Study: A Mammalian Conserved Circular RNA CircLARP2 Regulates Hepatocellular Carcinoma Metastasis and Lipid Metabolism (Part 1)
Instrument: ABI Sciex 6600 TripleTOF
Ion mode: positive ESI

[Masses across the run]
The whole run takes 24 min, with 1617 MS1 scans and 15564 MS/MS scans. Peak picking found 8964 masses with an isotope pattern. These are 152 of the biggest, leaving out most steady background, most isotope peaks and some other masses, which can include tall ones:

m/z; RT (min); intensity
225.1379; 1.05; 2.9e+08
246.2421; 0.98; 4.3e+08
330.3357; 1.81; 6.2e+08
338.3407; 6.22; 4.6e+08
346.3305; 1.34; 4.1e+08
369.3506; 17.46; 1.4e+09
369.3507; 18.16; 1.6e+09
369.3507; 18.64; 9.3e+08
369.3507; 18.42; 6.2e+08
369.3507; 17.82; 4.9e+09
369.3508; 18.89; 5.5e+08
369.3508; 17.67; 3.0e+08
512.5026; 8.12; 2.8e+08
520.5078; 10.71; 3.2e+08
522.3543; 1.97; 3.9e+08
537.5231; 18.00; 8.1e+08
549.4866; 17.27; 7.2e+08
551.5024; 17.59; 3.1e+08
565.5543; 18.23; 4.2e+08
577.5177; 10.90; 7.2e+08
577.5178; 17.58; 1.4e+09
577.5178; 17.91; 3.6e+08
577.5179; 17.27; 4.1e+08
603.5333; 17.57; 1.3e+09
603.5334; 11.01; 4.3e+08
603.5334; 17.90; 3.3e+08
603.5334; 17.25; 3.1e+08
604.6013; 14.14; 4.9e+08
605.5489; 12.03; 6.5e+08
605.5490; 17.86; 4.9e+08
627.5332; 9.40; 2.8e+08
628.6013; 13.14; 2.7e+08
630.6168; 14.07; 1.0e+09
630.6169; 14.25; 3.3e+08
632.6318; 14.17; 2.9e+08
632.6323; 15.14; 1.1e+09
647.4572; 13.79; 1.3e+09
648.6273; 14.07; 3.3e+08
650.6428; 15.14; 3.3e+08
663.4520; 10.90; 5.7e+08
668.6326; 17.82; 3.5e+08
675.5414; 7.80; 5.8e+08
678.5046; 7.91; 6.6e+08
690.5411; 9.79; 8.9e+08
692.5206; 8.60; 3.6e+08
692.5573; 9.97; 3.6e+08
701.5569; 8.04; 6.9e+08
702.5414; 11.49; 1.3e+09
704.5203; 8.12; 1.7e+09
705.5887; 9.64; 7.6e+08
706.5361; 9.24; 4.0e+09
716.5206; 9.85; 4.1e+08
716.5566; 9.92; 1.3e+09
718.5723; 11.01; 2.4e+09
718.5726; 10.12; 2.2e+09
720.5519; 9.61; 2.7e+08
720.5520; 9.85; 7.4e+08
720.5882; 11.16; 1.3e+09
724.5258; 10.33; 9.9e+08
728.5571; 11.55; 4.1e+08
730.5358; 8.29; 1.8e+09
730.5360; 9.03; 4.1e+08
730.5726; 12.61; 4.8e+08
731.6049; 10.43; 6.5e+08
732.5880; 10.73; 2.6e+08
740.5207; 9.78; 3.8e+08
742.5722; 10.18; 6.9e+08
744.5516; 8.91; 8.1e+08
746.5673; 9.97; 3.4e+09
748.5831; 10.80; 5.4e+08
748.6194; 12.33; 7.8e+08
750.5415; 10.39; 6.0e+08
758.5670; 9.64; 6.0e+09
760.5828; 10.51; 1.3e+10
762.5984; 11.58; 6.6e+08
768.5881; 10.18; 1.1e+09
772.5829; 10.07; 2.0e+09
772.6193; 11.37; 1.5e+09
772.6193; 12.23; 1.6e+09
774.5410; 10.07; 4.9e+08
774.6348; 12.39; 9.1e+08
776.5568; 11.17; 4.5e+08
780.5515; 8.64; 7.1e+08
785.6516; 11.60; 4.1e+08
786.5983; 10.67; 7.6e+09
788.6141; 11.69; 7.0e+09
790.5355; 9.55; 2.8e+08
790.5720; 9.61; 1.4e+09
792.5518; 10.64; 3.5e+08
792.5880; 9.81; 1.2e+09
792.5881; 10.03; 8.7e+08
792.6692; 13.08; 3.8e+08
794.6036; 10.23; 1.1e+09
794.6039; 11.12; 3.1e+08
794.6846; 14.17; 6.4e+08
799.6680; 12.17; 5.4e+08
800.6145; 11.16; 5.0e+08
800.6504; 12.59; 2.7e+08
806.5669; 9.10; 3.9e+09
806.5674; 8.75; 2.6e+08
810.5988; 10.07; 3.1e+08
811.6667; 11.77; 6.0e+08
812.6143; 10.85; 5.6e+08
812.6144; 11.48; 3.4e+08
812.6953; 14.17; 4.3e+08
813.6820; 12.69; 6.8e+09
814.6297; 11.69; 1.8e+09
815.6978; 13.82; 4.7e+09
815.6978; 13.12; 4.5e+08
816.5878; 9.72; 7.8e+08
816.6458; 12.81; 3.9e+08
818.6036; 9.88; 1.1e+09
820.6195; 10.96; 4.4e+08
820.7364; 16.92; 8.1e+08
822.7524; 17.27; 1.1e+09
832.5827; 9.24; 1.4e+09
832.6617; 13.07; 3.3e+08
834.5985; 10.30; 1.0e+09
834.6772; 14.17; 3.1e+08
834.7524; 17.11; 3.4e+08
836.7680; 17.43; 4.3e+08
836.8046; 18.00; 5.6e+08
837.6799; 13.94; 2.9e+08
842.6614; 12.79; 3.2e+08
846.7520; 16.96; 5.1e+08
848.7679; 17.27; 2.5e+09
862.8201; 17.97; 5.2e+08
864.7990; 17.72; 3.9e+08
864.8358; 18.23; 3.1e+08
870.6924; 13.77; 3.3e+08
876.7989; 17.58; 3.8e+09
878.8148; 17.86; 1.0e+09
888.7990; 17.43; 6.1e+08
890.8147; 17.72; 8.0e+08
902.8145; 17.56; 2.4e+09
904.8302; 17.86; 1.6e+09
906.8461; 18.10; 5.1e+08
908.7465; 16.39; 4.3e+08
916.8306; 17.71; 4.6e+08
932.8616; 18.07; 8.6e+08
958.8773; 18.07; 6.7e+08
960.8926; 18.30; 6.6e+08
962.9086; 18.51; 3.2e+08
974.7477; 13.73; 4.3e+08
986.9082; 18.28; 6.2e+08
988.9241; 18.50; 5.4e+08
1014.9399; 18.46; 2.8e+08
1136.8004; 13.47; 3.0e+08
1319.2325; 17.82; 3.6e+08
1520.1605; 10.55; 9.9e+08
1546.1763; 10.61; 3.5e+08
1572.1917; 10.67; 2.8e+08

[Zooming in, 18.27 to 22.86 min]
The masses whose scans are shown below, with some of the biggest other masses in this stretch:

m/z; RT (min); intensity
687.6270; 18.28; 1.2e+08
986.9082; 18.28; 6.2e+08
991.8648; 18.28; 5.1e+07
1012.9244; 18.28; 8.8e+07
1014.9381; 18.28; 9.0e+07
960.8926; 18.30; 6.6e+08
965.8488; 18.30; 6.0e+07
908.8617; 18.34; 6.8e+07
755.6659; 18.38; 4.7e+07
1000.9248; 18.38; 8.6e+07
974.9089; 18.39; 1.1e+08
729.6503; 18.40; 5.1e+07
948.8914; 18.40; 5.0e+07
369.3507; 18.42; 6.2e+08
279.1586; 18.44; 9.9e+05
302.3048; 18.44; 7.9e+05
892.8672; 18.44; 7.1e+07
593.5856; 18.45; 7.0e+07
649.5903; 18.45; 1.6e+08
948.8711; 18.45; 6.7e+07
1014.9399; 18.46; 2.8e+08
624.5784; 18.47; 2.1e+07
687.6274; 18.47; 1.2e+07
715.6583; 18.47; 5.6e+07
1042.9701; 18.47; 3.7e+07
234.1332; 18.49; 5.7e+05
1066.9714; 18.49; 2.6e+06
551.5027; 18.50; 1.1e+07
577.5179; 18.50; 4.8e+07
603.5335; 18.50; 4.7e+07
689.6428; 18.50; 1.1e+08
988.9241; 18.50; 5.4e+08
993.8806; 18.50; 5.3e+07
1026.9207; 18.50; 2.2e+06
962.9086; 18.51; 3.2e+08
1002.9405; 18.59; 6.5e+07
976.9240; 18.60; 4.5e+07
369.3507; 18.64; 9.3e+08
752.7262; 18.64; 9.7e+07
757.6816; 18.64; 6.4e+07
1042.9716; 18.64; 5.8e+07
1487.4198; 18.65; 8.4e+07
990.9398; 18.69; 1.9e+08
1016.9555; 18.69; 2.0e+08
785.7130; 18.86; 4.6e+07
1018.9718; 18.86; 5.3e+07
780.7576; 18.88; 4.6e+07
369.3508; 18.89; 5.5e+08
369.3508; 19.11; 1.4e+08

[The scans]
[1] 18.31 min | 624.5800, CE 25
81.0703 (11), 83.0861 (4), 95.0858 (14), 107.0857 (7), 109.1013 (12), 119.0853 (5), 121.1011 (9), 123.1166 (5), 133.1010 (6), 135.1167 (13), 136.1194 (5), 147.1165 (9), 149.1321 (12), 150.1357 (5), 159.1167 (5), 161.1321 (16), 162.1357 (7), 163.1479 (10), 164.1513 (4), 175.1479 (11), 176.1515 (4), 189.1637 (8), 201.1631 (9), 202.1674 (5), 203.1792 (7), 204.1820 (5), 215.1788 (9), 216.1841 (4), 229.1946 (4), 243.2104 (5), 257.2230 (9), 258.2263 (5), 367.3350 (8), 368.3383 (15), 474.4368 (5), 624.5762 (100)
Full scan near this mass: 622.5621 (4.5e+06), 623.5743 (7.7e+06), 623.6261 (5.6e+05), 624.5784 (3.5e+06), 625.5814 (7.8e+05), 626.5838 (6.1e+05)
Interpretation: Small ions: 163.1479 C12H19+, 161.1321 C12H17+, 159.1167 C12H15+, 149.1321 C11H17+, 147.1165 C11H15+, 135.1167 C10H15+, 133.1010 C10H13+, 123.1166 C9H15+, 121.1011 C9H13+, 119.0853 C9H11+, 109.1013 C8H13+, 107.0857 C8H11+, 95.0858 C7H11+, 83.0861 C6H11+, 81.0703 C6H9+. Formula: undetermined. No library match.

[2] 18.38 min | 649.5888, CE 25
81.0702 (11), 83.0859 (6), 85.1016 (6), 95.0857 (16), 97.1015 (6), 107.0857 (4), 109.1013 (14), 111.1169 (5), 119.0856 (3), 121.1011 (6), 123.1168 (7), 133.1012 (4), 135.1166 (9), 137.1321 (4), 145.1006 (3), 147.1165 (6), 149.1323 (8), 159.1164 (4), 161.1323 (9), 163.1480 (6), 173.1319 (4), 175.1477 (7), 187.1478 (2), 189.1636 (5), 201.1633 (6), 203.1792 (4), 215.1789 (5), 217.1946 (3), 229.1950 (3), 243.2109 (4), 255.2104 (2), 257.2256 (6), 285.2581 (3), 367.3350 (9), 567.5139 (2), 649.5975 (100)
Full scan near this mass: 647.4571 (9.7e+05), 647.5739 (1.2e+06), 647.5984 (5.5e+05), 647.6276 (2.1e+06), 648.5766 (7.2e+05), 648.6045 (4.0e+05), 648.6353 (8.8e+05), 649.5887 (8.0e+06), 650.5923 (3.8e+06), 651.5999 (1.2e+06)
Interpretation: Small ions: 163.1480 C12H19+, 161.1323 C12H17+, 149.1323 C11H17+, 147.1165 C11H15+, 137.1321 C10H17+, 135.1166 C10H15+, 133.1012 C10H13+, 123.1168 C9H15+, 121.1011 C9H13+, 119.0856 C9H11+, 111.1169 C8H15+, 109.1013 C8H13+, 107.0857 C8H11+, 97.1015 C7H13+, 95.0857 C7H11+, 85.1016 C6H13+, 83.0859 C6H11+, 81.0702 C6H9+. Candidate ion formulas, none certain: C45H77O2+ 0.33. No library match.

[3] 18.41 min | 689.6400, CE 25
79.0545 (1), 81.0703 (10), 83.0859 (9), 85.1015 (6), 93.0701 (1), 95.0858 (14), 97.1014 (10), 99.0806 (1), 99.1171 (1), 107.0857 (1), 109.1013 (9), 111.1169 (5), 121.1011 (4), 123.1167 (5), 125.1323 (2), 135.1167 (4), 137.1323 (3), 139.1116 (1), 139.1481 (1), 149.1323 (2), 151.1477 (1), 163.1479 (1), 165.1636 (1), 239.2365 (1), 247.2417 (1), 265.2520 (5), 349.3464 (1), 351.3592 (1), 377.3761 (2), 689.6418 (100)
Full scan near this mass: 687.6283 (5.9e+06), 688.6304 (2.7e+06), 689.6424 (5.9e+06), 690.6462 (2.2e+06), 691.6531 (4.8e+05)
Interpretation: C45H85O4+; most likely C45H86O5 as [M+H-H2O]+. No structure assigned. (p = 0.88).
Assigned peaks: 79.0545 C6H7+ | 81.0703 C6H9+ | 83.0859 C6H11+ | 85.1015 C6H13+ | 93.0701 C7H9+ | 95.0858 C7H11+ | 97.1014 C7H13+ | 99.0806 C6H11O+ | 99.1171 C7H15+ | 107.0857 C8H11+ | 109.1013 C8H13+ | 111.1169 C8H15+ | 121.1011 C9H13+ | 123.1167 C9H15+ | 125.1323 C9H17+ | 135.1167 C10H15+ | 137.1323 C10H17+ | 139.1481 C10H19+ | 149.1323 C11H17+ | 151.1477 C11H19+ | 163.1479 C12H19+ | 165.1636 C12H21+ | 239.2365 C16H31O+ | 247.2417 C18H31+ | 265.2520 C18H33O+ | 349.3464 C24H45O+ | 689.6418 precursor

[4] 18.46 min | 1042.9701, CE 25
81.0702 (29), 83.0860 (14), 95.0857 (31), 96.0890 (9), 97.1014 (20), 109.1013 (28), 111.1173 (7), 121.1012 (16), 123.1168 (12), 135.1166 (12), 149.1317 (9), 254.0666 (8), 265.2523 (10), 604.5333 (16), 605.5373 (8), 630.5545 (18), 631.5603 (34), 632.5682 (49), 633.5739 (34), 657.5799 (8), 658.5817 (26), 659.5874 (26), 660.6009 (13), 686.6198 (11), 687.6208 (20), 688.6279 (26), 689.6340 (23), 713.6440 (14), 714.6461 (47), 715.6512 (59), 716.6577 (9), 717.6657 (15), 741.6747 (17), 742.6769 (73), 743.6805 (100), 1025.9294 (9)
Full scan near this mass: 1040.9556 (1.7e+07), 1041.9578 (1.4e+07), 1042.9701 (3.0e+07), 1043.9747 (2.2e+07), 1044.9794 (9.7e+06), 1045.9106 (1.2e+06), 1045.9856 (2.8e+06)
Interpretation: Ion formula probably C67H128NO6+.

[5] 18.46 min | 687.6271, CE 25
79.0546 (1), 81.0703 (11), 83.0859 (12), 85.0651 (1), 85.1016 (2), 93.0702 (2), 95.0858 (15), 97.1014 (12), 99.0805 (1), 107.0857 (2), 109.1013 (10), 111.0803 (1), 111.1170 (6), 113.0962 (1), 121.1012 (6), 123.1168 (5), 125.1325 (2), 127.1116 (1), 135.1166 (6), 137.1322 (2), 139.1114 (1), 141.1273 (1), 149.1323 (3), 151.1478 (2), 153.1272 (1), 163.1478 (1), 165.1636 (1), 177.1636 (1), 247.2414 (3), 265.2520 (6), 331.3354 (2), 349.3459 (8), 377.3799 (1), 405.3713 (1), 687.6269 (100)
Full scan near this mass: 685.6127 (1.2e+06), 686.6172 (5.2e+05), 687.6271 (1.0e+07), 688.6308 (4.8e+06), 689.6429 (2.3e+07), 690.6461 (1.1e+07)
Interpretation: Ion formula C45H83O4+; adduct and structure open. (p = 0.99). Class: Glycerolipids.
Assigned peaks: 79.0546 C6H7+ | 81.0703 C6H9+ | 83.0859 C6H11+ | 85.0651 C5H9O+ | 85.1016 C6H13+ | 93.0702 C7H9+ | 95.0858 C7H11+ | 97.1014 C7H13+ | 99.0805 C6H11O+ | 107.0857 C8H11+ | 109.1013 C8H13+ | 111.1170 C8H15+ | 113.0962 C7H13O+ | 121.1012 C9H13+ | 123.1168 C9H15+ | 125.1325 C9H17+ | 127.1116 C8H15O+ | 135.1166 C10H15+ | 137.1322 C10H17+ | 141.1273 C9H17O+ | 149.1323 C11H17+ | 151.1478 C11H19+ | 153.1272 C10H17O+ | 163.1478 C12H19+ | 165.1636 C12H21+ | 247.2414 C18H31+ | 265.2520 C18H33O+ | 331.3354 C24H43+ | 349.3459 C24H45O+ | 687.6269 precursor

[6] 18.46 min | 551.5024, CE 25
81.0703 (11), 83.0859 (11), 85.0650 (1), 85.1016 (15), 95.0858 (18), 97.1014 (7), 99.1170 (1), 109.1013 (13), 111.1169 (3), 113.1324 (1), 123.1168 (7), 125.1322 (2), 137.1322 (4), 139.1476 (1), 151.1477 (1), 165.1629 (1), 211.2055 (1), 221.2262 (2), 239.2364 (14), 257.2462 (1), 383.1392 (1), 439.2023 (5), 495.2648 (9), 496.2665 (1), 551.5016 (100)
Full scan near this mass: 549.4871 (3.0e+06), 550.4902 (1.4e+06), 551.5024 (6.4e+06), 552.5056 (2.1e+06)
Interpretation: Ion formula C35H67O4+; adduct and structure open. (p = 1.00).
Assigned peaks: 81.0703 C6H9+ | 83.0859 C6H11+ | 85.1016 C6H13+ | 95.0858 C7H11+ | 97.1014 C7H13+ | 99.1170 C7H15+ | 109.1013 C8H13+ | 111.1169 C8H15+ | 123.1168 C9H15+ | 125.1322 C9H17+ | 137.1322 C10H17+ | 139.1476 C10H19+ | 151.1477 C11H19+ | 221.2262 C16H29+ | 239.2364 C16H31O+ | 551.5016 precursor

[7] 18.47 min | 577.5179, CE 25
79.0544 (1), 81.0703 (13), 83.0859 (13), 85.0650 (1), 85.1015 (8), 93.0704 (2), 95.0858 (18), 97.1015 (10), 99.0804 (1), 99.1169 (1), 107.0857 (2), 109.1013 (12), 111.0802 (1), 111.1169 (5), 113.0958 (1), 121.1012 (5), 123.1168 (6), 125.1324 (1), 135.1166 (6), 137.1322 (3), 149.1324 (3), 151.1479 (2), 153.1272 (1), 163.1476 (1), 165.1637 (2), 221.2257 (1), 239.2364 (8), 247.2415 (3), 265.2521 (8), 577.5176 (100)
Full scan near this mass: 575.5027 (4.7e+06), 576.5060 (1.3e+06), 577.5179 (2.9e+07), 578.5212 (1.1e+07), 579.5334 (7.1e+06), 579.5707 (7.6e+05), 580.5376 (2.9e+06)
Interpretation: Ion formula C37H69O4+; adduct and structure open. (p = 1.00). Class: Glycerolipids.
Assigned peaks: 79.0544 C6H7+ | 81.0703 C6H9+ | 83.0859 C6H11+ | 85.0650 C5H9O+ | 85.1015 C6H13+ | 93.0704 C7H9+ | 95.0858 C7H11+ | 97.1015 C7H13+ | 99.1169 C7H15+ | 107.0857 C8H11+ | 109.1013 C8H13+ | 111.0802 C7H11O+ | 111.1169 C8H15+ | 113.0958 C7H13O+ | 121.1012 C9H13+ | 123.1168 C9H15+ | 125.1324 C9H17+ | 135.1166 C10H15+ | 137.1322 C10H17+ | 149.1324 C11H17+ | 151.1479 C11H19+ | 163.1476 C12H19+ | 165.1637 C12H21+ | 239.2364 C16H31O+ | 247.2415 C18H31+ | 265.2521 C18H33O+ | 577.5176 precursor

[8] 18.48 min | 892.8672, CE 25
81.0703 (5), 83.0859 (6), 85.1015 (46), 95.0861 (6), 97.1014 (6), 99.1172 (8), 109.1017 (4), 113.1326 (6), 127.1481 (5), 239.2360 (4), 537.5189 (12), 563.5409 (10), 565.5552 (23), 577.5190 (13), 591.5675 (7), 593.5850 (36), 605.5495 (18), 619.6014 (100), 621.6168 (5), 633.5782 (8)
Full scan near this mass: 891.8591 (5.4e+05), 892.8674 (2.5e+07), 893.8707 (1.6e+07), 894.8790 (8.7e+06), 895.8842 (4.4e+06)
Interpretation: Ion formula probably C57H114NO5+.
Assigned peaks: 81.0703 C6H9+ | 83.0859 C6H11+ | 85.1015 C6H13+ | 95.0861 C7H11+ | 97.1014 C7H13+ | 99.1172 C7H15+ | 113.1326 C8H17+ | 127.1481 C9H19+ | 563.5409 C37H71O3+ | 565.5552 C37H73O3+ | 619.6014 C41H79O3+ | 621.6168 C41H81O3+

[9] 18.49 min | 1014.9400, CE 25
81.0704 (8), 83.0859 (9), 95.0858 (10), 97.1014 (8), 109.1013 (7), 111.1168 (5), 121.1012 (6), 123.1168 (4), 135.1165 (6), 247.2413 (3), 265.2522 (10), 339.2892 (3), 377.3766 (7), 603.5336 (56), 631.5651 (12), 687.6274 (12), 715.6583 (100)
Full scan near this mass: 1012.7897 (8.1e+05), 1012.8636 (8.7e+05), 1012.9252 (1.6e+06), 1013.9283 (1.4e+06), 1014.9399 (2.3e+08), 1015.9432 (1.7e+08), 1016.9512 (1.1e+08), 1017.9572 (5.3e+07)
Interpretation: [M+NH4]+ of TG 62:3, C65H120O6 (rule-based lipid annotation).
Assigned peaks: 81.0704 C6H9+ | 83.0859 C6H11+ | 95.0858 C7H11+ | 97.1014 C7H13+ | 109.1013 C8H13+ | 111.1168 C8H15+ | 121.1012 C9H13+ | 135.1165 C10H15+ | 265.2522 C18H33O+ | 603.5336 C39H71O4+ | 631.5651 C41H75O4+ | 687.6274 C45H83O4+ | 715.6583 C47H87O4+

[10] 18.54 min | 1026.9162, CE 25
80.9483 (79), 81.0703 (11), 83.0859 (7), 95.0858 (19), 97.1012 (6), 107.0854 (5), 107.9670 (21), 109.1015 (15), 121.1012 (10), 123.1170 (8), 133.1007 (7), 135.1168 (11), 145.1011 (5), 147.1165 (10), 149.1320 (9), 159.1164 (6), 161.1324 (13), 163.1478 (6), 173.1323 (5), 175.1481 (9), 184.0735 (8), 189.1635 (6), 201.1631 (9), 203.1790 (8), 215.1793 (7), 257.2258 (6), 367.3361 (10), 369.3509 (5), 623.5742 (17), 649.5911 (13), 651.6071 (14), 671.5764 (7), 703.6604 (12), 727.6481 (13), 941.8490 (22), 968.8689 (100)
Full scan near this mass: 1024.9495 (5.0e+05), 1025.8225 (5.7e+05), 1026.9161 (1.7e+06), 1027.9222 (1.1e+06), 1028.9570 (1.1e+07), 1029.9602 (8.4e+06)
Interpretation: Small ions: 173.1323 C13H17+, 163.1478 C12H19+, 161.1324 C12H17+, 159.1164 C12H15+, 147.1165 C11H15+, 145.1011 C11H13+, 135.1168 C10H15+, 123.1170 C9H15+, 121.1012 C9H13+, 109.1015 C8H13+, 107.0854 C8H11+, 97.1012 C7H13+, 95.0858 C7H11+, 83.0859 C6H11+, 81.0703 C6H9+. Formula: undetermined. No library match.

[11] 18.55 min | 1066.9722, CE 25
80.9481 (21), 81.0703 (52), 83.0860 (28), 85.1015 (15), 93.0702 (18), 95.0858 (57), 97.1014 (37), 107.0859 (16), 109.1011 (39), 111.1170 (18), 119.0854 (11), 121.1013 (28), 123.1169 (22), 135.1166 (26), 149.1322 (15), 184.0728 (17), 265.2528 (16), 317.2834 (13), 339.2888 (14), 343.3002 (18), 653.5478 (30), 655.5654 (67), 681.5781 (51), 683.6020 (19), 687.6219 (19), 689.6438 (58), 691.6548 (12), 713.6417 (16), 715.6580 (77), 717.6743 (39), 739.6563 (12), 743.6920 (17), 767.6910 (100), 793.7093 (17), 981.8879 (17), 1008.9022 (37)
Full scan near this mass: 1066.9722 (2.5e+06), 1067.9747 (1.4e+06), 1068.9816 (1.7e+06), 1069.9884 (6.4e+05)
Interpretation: C69H128NO6+; most likely C69H124O6 as [M+NH4]+. No structure assigned. (p = 0.92). Class: Glycerolipids.
Assigned peaks: 81.0703 C6H9+ | 83.0860 C6H11+ | 85.1015 C6H13+ | 93.0702 C7H9+ | 95.0858 C7H11+ | 97.1014 C7H13+ | 107.0859 C8H11+ | 109.1011 C8H13+ | 111.1170 C8H15+ | 119.0854 C9H11+ | 121.1013 C9H13+ | 123.1169 C9H15+ | 135.1166 C10H15+ | 149.1322 C11H17+ | 265.2528 C18H33O+ | 317.2834 C22H37O+ | 339.2888 C21H39O3+ | 343.3002 C24H39O+ | 655.5654 C43H75O4+ | 689.6438 C45H85O4+ | 717.6743 C47H89O4+ | 743.6920 C49H91O4+ | 767.6910 C51H91O4+ | 793.7093 C53H93O4+

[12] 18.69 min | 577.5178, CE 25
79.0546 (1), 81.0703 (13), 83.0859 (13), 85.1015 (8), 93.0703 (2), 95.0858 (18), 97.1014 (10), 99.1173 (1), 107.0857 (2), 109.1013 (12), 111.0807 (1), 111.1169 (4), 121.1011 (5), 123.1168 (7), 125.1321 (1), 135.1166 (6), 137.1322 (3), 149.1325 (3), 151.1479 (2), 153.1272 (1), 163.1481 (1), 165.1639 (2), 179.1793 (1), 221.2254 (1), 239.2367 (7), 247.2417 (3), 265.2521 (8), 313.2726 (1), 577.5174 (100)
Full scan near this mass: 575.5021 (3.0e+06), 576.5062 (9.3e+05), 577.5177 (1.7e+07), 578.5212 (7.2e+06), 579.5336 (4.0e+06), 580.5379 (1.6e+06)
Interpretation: Ion formula C37H69O4+; adduct and structure open. (p = 1.00). Class: Glycerolipids.
Assigned peaks: 79.0546 C6H7+ | 81.0703 C6H9+ | 83.0859 C6H11+ | 85.1015 C6H13+ | 93.0703 C7H9+ | 95.0858 C7H11+ | 97.1014 C7H13+ | 99.1173 C7H15+ | 107.0857 C8H11+ | 109.1013 C8H13+ | 111.1169 C8H15+ | 121.1011 C9H13+ | 123.1168 C9H15+ | 125.1321 C9H17+ | 135.1166 C10H15+ | 137.1322 C10H17+ | 149.1325 C11H17+ | 151.1479 C11H19+ | 163.1481 C12H19+ | 165.1639 C12H21+ | 239.2367 C16H31O+ | 247.2417 C18H31+ | 265.2521 C18H33O+ | 577.5174 precursor

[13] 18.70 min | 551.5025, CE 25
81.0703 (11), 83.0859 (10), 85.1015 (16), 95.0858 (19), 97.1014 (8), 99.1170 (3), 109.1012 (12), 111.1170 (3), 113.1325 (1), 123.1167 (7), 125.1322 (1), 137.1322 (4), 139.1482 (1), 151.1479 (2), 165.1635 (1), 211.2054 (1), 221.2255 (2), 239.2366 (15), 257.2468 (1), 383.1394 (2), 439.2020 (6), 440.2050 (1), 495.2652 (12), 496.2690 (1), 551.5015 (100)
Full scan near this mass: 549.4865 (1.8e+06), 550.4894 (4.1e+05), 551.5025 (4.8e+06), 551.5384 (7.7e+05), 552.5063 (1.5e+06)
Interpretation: Ion formula C35H67O4+; adduct and structure open. (p = 1.00). Class: Glycerolipids.
Assigned peaks: 81.0703 C6H9+ | 83.0859 C6H11+ | 85.1015 C6H13+ | 95.0858 C7H11+ | 97.1014 C7H13+ | 99.1170 C7H15+ | 109.1012 C8H13+ | 111.1170 C8H15+ | 113.1325 C8H17+ | 123.1167 C9H15+ | 125.1322 C9H17+ | 137.1322 C10H17+ | 151.1479 C11H19+ | 165.1635 C12H21+ | 211.2054 C14H27O+ | 239.2366 C16H31O+ | 551.5015 precursor

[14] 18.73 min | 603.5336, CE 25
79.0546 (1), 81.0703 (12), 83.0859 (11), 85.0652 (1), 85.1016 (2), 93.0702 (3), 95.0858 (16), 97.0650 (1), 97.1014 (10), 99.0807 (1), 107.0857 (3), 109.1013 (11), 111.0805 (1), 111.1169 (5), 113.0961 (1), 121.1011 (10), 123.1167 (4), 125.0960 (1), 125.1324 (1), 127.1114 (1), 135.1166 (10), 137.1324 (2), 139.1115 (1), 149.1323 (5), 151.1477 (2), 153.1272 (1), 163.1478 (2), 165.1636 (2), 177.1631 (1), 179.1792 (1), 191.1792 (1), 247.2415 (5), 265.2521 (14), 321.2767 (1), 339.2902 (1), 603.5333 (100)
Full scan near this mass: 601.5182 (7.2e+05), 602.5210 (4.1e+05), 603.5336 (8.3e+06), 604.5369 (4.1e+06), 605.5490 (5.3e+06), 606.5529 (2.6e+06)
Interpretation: Ion formula C39H71O4+; adduct and structure open. (p = 1.00). Class: Glycerolipids.
Assigned peaks: 79.0546 C6H7+ | 81.0703 C6H9+ | 83.0859 C6H11+ | 85.0652 C5H9O+ | 85.1016 C6H13+ | 93.0702 C7H9+ | 95.0858 C7H11+ | 97.0650 C6H9O+ | 97.1014 C7H13+ | 99.0807 C6H11O+ | 107.0857 C8H11+ | 109.1013 C8H13+ | 111.0805 C7H11O+ | 111.1169 C8H15+ | 113.0961 C7H13O+ | 121.1011 C9H13+ | 123.1167 C9H15+ | 125.0960 C8H13O+ | 125.1324 C9H17+ | 135.1166 C10H15+ | 137.1324 C10H17+ | 139.1115 C9H15O+ | 149.1323 C11H17+ | 151.1477 C11H19+ | 153.1272 C10H17O+ | 163.1478 C12H19+ | 165.1636 C12H21+ | 177.1631 C13H21+ | 247.2415 C18H31+ | 265.2521 C18H33O+ | 339.2902 C21H39O3+ | 603.5333 precursor

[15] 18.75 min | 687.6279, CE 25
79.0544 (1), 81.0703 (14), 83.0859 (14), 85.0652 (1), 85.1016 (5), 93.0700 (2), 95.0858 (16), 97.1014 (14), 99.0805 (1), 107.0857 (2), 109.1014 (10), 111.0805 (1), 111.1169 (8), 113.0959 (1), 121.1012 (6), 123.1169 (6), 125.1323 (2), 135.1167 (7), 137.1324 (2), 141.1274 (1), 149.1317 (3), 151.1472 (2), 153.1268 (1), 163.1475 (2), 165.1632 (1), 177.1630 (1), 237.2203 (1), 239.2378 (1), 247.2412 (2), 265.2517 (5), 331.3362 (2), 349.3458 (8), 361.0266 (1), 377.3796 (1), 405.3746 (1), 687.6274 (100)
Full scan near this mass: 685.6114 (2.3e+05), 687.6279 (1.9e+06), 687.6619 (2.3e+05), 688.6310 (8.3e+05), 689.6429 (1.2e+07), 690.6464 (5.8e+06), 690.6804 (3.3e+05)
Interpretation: This mass peaks at the same time as that of scan 9, which has this ion among its fragments, so it may be a piece formed before the scan. Without that clue: Ion formula probably C45H83O4+.
Assigned peaks: 79.0544 C6H7+ | 81.0703 C6H9+ | 83.0859 C6H11+ | 85.0652 C5H9O+ | 85.1016 C6H13+ | 93.0700 C7H9+ | 95.0858 C7H11+ | 97.1014 C7H13+ | 107.0857 C8H11+ | 109.1014 C8H13+ | 111.0805 C7H11O+ | 111.1169 C8H15+ | 113.0959 C7H13O+ | 121.1012 C9H13+ | 123.1169 C9H15+ | 125.1323 C9H17+ | 135.1167 C10H15+ | 137.1324 C10H17+ | 141.1274 C9H17O+ | 149.1317 C11H17+ | 153.1268 C10H17O+ | 163.1475 C12H19+ | 165.1632 C12H21+ | 331.3362 C24H43+ | 349.3458 C24H45O+ | 687.6274 precursor

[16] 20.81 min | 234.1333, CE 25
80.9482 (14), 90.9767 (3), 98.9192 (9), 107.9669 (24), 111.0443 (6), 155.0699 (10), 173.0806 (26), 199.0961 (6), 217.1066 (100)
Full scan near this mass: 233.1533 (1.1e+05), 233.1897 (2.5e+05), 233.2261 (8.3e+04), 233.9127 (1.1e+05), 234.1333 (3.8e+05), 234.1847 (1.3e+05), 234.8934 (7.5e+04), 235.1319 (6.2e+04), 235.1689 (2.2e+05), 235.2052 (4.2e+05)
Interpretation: Ion formula C10H20NO5+; adduct and structure open. (p = 1.00).
Assigned peaks: 111.0443 C6H7O2+ | 155.0699 C8H11O3+ | 173.0806 C8H13O4+ loss of C2H7NO | 199.0961 C10H15O4+ loss of H2O + NH3 | 217.1066 C10H17O5+ loss of NH3

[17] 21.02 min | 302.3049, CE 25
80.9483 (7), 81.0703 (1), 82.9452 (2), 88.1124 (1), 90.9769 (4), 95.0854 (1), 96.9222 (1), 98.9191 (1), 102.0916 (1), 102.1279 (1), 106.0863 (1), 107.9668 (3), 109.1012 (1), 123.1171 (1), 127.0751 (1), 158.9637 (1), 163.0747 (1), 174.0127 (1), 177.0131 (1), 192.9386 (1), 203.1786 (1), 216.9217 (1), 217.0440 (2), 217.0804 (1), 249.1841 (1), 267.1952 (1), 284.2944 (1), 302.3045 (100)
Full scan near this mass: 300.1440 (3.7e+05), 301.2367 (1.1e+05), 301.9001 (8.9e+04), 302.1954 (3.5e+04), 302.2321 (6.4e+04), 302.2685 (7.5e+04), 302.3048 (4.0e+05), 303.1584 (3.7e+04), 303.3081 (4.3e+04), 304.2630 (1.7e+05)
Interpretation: Precursor loses H2O to 284.2944. Small ions: 106.0863 C4H12NO2+, 102.1279 C6H16N+, 102.0916 C5H12NO+, 95.0854 C7H11+, 88.1124 C5H14N+, 81.0703 C6H9+. Formula: undetermined. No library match.

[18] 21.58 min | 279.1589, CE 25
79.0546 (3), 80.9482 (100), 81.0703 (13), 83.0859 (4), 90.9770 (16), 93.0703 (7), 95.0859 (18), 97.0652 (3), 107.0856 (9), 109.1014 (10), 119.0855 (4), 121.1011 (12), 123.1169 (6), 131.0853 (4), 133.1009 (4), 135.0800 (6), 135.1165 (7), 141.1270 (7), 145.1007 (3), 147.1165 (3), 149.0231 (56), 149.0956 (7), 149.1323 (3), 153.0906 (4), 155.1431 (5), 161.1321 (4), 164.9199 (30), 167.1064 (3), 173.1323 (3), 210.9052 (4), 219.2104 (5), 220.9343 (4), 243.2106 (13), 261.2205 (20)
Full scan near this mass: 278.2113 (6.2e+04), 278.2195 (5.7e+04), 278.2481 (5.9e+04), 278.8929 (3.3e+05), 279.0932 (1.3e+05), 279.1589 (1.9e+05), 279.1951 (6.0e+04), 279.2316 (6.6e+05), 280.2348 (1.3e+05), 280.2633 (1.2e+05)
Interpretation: Ion formula probably C16H23O4+. The spectrum may be mixed.

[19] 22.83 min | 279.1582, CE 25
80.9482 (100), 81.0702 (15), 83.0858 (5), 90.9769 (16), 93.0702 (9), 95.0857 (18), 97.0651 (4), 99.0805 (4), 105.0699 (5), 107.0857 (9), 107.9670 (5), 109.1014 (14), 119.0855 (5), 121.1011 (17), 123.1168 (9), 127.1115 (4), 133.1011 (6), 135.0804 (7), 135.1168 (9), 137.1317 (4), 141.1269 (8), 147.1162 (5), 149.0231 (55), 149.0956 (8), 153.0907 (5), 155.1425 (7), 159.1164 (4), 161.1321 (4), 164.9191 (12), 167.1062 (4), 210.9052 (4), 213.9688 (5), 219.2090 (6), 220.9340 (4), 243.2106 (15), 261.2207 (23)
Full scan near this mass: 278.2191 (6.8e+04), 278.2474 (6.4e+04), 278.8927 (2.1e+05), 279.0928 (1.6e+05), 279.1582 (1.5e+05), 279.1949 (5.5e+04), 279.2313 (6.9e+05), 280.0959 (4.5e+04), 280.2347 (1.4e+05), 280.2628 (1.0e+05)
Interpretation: Ion formula probably C16H23O4+. The spectrum may be mixed.

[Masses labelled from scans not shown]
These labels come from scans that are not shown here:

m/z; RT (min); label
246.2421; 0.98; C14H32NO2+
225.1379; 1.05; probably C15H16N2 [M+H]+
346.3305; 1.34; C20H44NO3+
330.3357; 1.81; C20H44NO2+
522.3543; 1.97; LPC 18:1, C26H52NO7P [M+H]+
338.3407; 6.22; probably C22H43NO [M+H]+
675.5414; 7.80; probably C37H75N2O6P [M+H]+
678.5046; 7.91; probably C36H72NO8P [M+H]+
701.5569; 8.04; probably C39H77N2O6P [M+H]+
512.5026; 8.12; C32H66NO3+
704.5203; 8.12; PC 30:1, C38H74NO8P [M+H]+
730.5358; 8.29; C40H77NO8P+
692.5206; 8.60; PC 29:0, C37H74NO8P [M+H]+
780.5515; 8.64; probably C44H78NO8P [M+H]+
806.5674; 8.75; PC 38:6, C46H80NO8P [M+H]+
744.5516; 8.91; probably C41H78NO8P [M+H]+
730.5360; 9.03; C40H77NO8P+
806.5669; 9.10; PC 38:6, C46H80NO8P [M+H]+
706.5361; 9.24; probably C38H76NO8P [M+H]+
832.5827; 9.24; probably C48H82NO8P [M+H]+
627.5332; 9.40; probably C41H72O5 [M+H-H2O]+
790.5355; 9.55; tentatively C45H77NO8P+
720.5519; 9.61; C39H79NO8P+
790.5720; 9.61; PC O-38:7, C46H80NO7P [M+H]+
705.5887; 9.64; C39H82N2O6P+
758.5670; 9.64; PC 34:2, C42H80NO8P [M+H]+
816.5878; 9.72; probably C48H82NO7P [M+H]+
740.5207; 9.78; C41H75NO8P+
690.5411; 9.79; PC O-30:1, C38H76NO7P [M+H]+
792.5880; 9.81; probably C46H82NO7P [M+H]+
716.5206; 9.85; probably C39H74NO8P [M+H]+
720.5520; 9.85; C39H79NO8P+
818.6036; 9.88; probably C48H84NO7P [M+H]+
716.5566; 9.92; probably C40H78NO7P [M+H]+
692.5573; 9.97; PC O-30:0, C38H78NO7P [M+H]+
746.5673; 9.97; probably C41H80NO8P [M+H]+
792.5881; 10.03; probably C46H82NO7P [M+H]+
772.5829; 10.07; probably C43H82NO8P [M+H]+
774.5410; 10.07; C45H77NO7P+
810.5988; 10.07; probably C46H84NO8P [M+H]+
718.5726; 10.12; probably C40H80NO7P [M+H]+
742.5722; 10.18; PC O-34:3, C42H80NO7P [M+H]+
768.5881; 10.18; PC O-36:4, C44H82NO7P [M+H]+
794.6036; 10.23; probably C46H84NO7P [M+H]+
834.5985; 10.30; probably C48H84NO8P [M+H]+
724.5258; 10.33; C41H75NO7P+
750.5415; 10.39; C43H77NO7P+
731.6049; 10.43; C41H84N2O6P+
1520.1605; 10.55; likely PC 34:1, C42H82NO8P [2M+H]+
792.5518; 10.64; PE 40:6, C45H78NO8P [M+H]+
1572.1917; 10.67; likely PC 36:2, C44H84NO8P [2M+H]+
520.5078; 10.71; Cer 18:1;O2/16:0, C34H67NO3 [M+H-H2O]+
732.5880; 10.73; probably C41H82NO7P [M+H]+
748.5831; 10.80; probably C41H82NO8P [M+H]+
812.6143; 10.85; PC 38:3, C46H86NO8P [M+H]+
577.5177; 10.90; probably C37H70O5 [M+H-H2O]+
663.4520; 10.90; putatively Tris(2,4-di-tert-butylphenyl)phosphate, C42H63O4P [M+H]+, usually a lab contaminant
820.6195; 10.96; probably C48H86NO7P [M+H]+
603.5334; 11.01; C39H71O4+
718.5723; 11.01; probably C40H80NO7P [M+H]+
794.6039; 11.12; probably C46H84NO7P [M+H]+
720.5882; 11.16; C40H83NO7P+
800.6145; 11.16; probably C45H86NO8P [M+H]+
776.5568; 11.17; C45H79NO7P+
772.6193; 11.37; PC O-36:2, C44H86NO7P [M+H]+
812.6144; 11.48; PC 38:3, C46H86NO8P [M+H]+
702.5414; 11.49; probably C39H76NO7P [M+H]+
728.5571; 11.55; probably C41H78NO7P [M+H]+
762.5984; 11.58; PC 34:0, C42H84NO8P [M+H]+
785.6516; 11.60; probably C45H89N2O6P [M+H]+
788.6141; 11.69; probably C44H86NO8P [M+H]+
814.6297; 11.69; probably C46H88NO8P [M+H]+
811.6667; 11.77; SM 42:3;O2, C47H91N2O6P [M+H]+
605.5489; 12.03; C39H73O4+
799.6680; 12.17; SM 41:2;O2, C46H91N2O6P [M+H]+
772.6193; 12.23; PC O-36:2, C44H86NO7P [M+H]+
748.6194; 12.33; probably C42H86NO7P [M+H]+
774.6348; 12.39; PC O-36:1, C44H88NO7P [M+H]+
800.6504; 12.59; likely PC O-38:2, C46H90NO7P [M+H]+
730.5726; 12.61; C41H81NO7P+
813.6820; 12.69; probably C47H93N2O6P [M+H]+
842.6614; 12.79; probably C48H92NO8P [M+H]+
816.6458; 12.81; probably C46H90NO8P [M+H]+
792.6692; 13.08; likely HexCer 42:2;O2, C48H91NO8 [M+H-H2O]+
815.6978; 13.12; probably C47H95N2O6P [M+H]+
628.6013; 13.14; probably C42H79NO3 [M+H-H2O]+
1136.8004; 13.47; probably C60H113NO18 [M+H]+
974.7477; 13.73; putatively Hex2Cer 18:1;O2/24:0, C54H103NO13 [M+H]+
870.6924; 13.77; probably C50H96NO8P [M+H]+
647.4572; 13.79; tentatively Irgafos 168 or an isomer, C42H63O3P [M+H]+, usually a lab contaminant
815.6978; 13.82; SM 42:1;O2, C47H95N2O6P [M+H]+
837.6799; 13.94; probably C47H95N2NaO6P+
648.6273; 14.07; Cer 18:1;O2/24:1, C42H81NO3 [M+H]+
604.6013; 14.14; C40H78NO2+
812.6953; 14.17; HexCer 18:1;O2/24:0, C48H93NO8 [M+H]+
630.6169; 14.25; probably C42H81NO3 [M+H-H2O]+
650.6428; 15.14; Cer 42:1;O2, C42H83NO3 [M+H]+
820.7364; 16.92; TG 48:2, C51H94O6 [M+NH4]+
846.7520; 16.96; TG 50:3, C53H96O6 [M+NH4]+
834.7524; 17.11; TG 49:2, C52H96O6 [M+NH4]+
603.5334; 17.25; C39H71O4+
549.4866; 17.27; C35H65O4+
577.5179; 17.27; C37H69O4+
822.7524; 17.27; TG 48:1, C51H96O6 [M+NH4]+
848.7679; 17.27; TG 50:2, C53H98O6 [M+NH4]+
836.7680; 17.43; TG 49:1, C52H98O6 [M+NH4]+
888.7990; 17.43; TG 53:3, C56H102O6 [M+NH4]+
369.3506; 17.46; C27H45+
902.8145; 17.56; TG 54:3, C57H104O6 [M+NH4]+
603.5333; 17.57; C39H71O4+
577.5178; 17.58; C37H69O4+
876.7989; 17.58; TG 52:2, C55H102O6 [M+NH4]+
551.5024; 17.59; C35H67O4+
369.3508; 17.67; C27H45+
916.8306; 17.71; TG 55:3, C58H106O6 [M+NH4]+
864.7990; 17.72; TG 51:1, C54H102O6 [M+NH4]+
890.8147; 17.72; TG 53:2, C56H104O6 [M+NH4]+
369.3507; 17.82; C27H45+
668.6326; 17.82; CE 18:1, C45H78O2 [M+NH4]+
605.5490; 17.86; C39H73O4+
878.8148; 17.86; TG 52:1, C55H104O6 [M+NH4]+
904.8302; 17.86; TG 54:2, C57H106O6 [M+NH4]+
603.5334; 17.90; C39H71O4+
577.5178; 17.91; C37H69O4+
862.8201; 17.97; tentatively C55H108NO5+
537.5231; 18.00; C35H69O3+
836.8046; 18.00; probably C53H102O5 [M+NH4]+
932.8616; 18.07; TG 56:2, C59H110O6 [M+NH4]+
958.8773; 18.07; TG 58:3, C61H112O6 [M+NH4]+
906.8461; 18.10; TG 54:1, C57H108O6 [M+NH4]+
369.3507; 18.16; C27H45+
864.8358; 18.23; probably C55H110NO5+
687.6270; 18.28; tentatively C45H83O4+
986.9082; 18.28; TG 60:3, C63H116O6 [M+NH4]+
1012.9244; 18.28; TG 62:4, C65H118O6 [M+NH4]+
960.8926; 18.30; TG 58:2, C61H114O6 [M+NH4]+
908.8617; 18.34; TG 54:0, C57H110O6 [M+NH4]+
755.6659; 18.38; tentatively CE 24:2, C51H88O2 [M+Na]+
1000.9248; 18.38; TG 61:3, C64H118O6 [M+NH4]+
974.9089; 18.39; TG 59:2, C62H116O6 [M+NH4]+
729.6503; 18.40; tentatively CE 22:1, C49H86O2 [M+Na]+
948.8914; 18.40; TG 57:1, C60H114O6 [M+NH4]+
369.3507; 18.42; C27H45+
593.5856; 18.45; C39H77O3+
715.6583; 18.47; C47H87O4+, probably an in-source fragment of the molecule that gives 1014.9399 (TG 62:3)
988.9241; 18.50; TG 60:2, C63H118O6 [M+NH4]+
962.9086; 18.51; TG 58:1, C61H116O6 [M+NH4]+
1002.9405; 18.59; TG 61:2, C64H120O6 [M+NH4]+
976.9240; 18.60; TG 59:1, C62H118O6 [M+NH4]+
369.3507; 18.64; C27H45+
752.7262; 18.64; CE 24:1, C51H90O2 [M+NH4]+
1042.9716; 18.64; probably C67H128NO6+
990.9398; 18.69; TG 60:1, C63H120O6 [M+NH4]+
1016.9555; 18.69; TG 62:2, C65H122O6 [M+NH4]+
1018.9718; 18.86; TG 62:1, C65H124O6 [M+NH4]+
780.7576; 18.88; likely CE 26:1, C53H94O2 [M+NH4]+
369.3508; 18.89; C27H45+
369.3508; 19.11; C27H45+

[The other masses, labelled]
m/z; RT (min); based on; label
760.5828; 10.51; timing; probably [M+H]+ of the molecule that gives 1520.1605 (likely PC 34:1)
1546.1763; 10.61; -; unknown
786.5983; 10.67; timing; probably [M+H]+ of the molecule that gives 1572.1917 (likely PC 36:2)
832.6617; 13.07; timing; probably [M+Na]+ of the molecule that gives 792.6692 (likely HexCer 42:2;O2)
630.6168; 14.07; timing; probably [M+H-H2O]+ of the molecule that gives 648.6273 (Cer 18:1;O2/24:1)
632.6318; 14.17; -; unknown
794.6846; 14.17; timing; probably [M+H-H2O]+ of the molecule that gives 812.6953 (HexCer 18:1;O2/24:0)
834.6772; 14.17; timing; probably [M+Na]+ of the molecule that gives 812.6953 (HexCer 18:1;O2/24:0)
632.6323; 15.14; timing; probably [M+H-H2O]+ of the molecule that gives 650.6428 (Cer 42:1;O2)
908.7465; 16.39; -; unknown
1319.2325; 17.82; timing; probably [2M+NH4]+ of the molecule that gives 668.6326 (CE 18:1)
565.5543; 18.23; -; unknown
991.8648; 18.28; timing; probably [M+Na]+ of the molecule that gives 986.9082 (TG 60:3)
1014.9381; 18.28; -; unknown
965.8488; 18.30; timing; probably [M+Na]+ of the molecule that gives 960.8926 (TG 58:2)
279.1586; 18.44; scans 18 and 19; tentatively C16H23O4+ (the spectrum may be mixed)
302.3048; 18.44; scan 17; unknown
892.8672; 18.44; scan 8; tentatively C57H114NO5+
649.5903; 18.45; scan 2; unknown
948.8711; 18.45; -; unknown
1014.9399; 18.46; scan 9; TG 62:3, C65H120O6 [M+NH4]+
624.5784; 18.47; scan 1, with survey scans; probably an isotope peak of 623.5749
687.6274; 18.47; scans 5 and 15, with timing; C45H83O4+, probably an in-source fragment of the molecule that gives 1014.9399 (TG 62:3)
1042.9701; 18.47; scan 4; tentatively C67H128NO6+
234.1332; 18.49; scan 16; C10H20NO5+
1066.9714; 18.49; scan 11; probably C69H124O6 [M+NH4]+
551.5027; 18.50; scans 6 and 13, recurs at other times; C35H67O4+ (perhaps background, or a peak's tail)
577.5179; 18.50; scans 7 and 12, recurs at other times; C37H69O4+ (perhaps background, or a peak's tail)
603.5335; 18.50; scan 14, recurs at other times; C39H71O4+ (perhaps background, or a peak's tail)
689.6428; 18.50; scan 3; probably C45H86O5 [M+H-H2O]+
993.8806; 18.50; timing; probably [M+Na]+ of the molecule that gives 988.9241 (TG 60:2)
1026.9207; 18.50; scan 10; unknown
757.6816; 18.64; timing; probably [M+Na]+ of the molecule that gives 752.7262 (CE 24:1)
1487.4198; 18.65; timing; probably [2M+NH4]+ of the molecule that gives 752.7262 (CE 24:1)
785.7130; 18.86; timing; probably [M+Na]+ of the molecule that gives 780.7576 (likely CE 26:1)

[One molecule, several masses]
- At 10.55 min, 2 masses probably come from one molecule, likely PC 34:1 (C42H82NO8P): 1520.1605 [2M+H]+ and 760.5828 [M+H]+.
- At 10.67 min, 2 masses probably come from one molecule, likely PC 36:2 (C44H84NO8P): 1572.1917 [2M+H]+ and 786.5983 [M+H]+.
- At 13.08 min, 2 masses probably come from one molecule, likely HexCer 42:2;O2 (C48H91NO8): 792.6692 [M+H-H2O]+ and 832.6617 [M+Na]+.
- At 14.07 min, 2 masses probably come from one molecule, Cer 18:1;O2/24:1 (C42H81NO3): 648.6273 [M+H]+ and 630.6168 [M+H-H2O]+.
- At 14.17 min, 3 masses probably come from one molecule, HexCer 18:1;O2/24:0 (C48H93NO8): 812.6953 [M+H]+, 834.6772 [M+Na]+ and 794.6846 [M+H-H2O]+.
- At 15.14 min, 2 masses probably come from one molecule, Cer 42:1;O2 (C42H83NO3): 650.6428 [M+H]+ and 632.6323 [M+H-H2O]+.
- At 17.82 min, 2 masses probably come from one molecule, CE 18:1 (C45H78O2): 668.6326 [M+NH4]+ and 1319.2325 [2M+NH4]+.
- At 18.28 min, 2 masses probably come from one molecule, TG 60:3 (C63H116O6): 986.9082 [M+NH4]+ and 991.8648 [M+Na]+.
- At 18.30 min, 2 masses probably come from one molecule, TG 58:2 (C61H114O6): 960.8926 [M+NH4]+ and 965.8488 [M+Na]+.
- At 18.46 min, 3 masses probably come from one molecule, TG 62:3 (C65H120O6): 1014.9399 [M+NH4]+, 687.6274 fragment and 715.6583 fragment.
- At 18.50 min, 2 masses probably come from one molecule, TG 60:2 (C63H118O6): 988.9241 [M+NH4]+ and 993.8806 [M+Na]+.
- At 18.64 min, 3 masses probably come from one molecule, CE 24:1 (C51H90O2): 752.7262 [M+NH4]+, 757.6816 [M+Na]+ and 1487.4198 [2M+NH4]+.
- At 18.88 min, 2 masses probably come from one molecule, likely CE 26:1 (C53H94O2): 780.7576 [M+NH4]+ and 785.7130 [M+Na]+.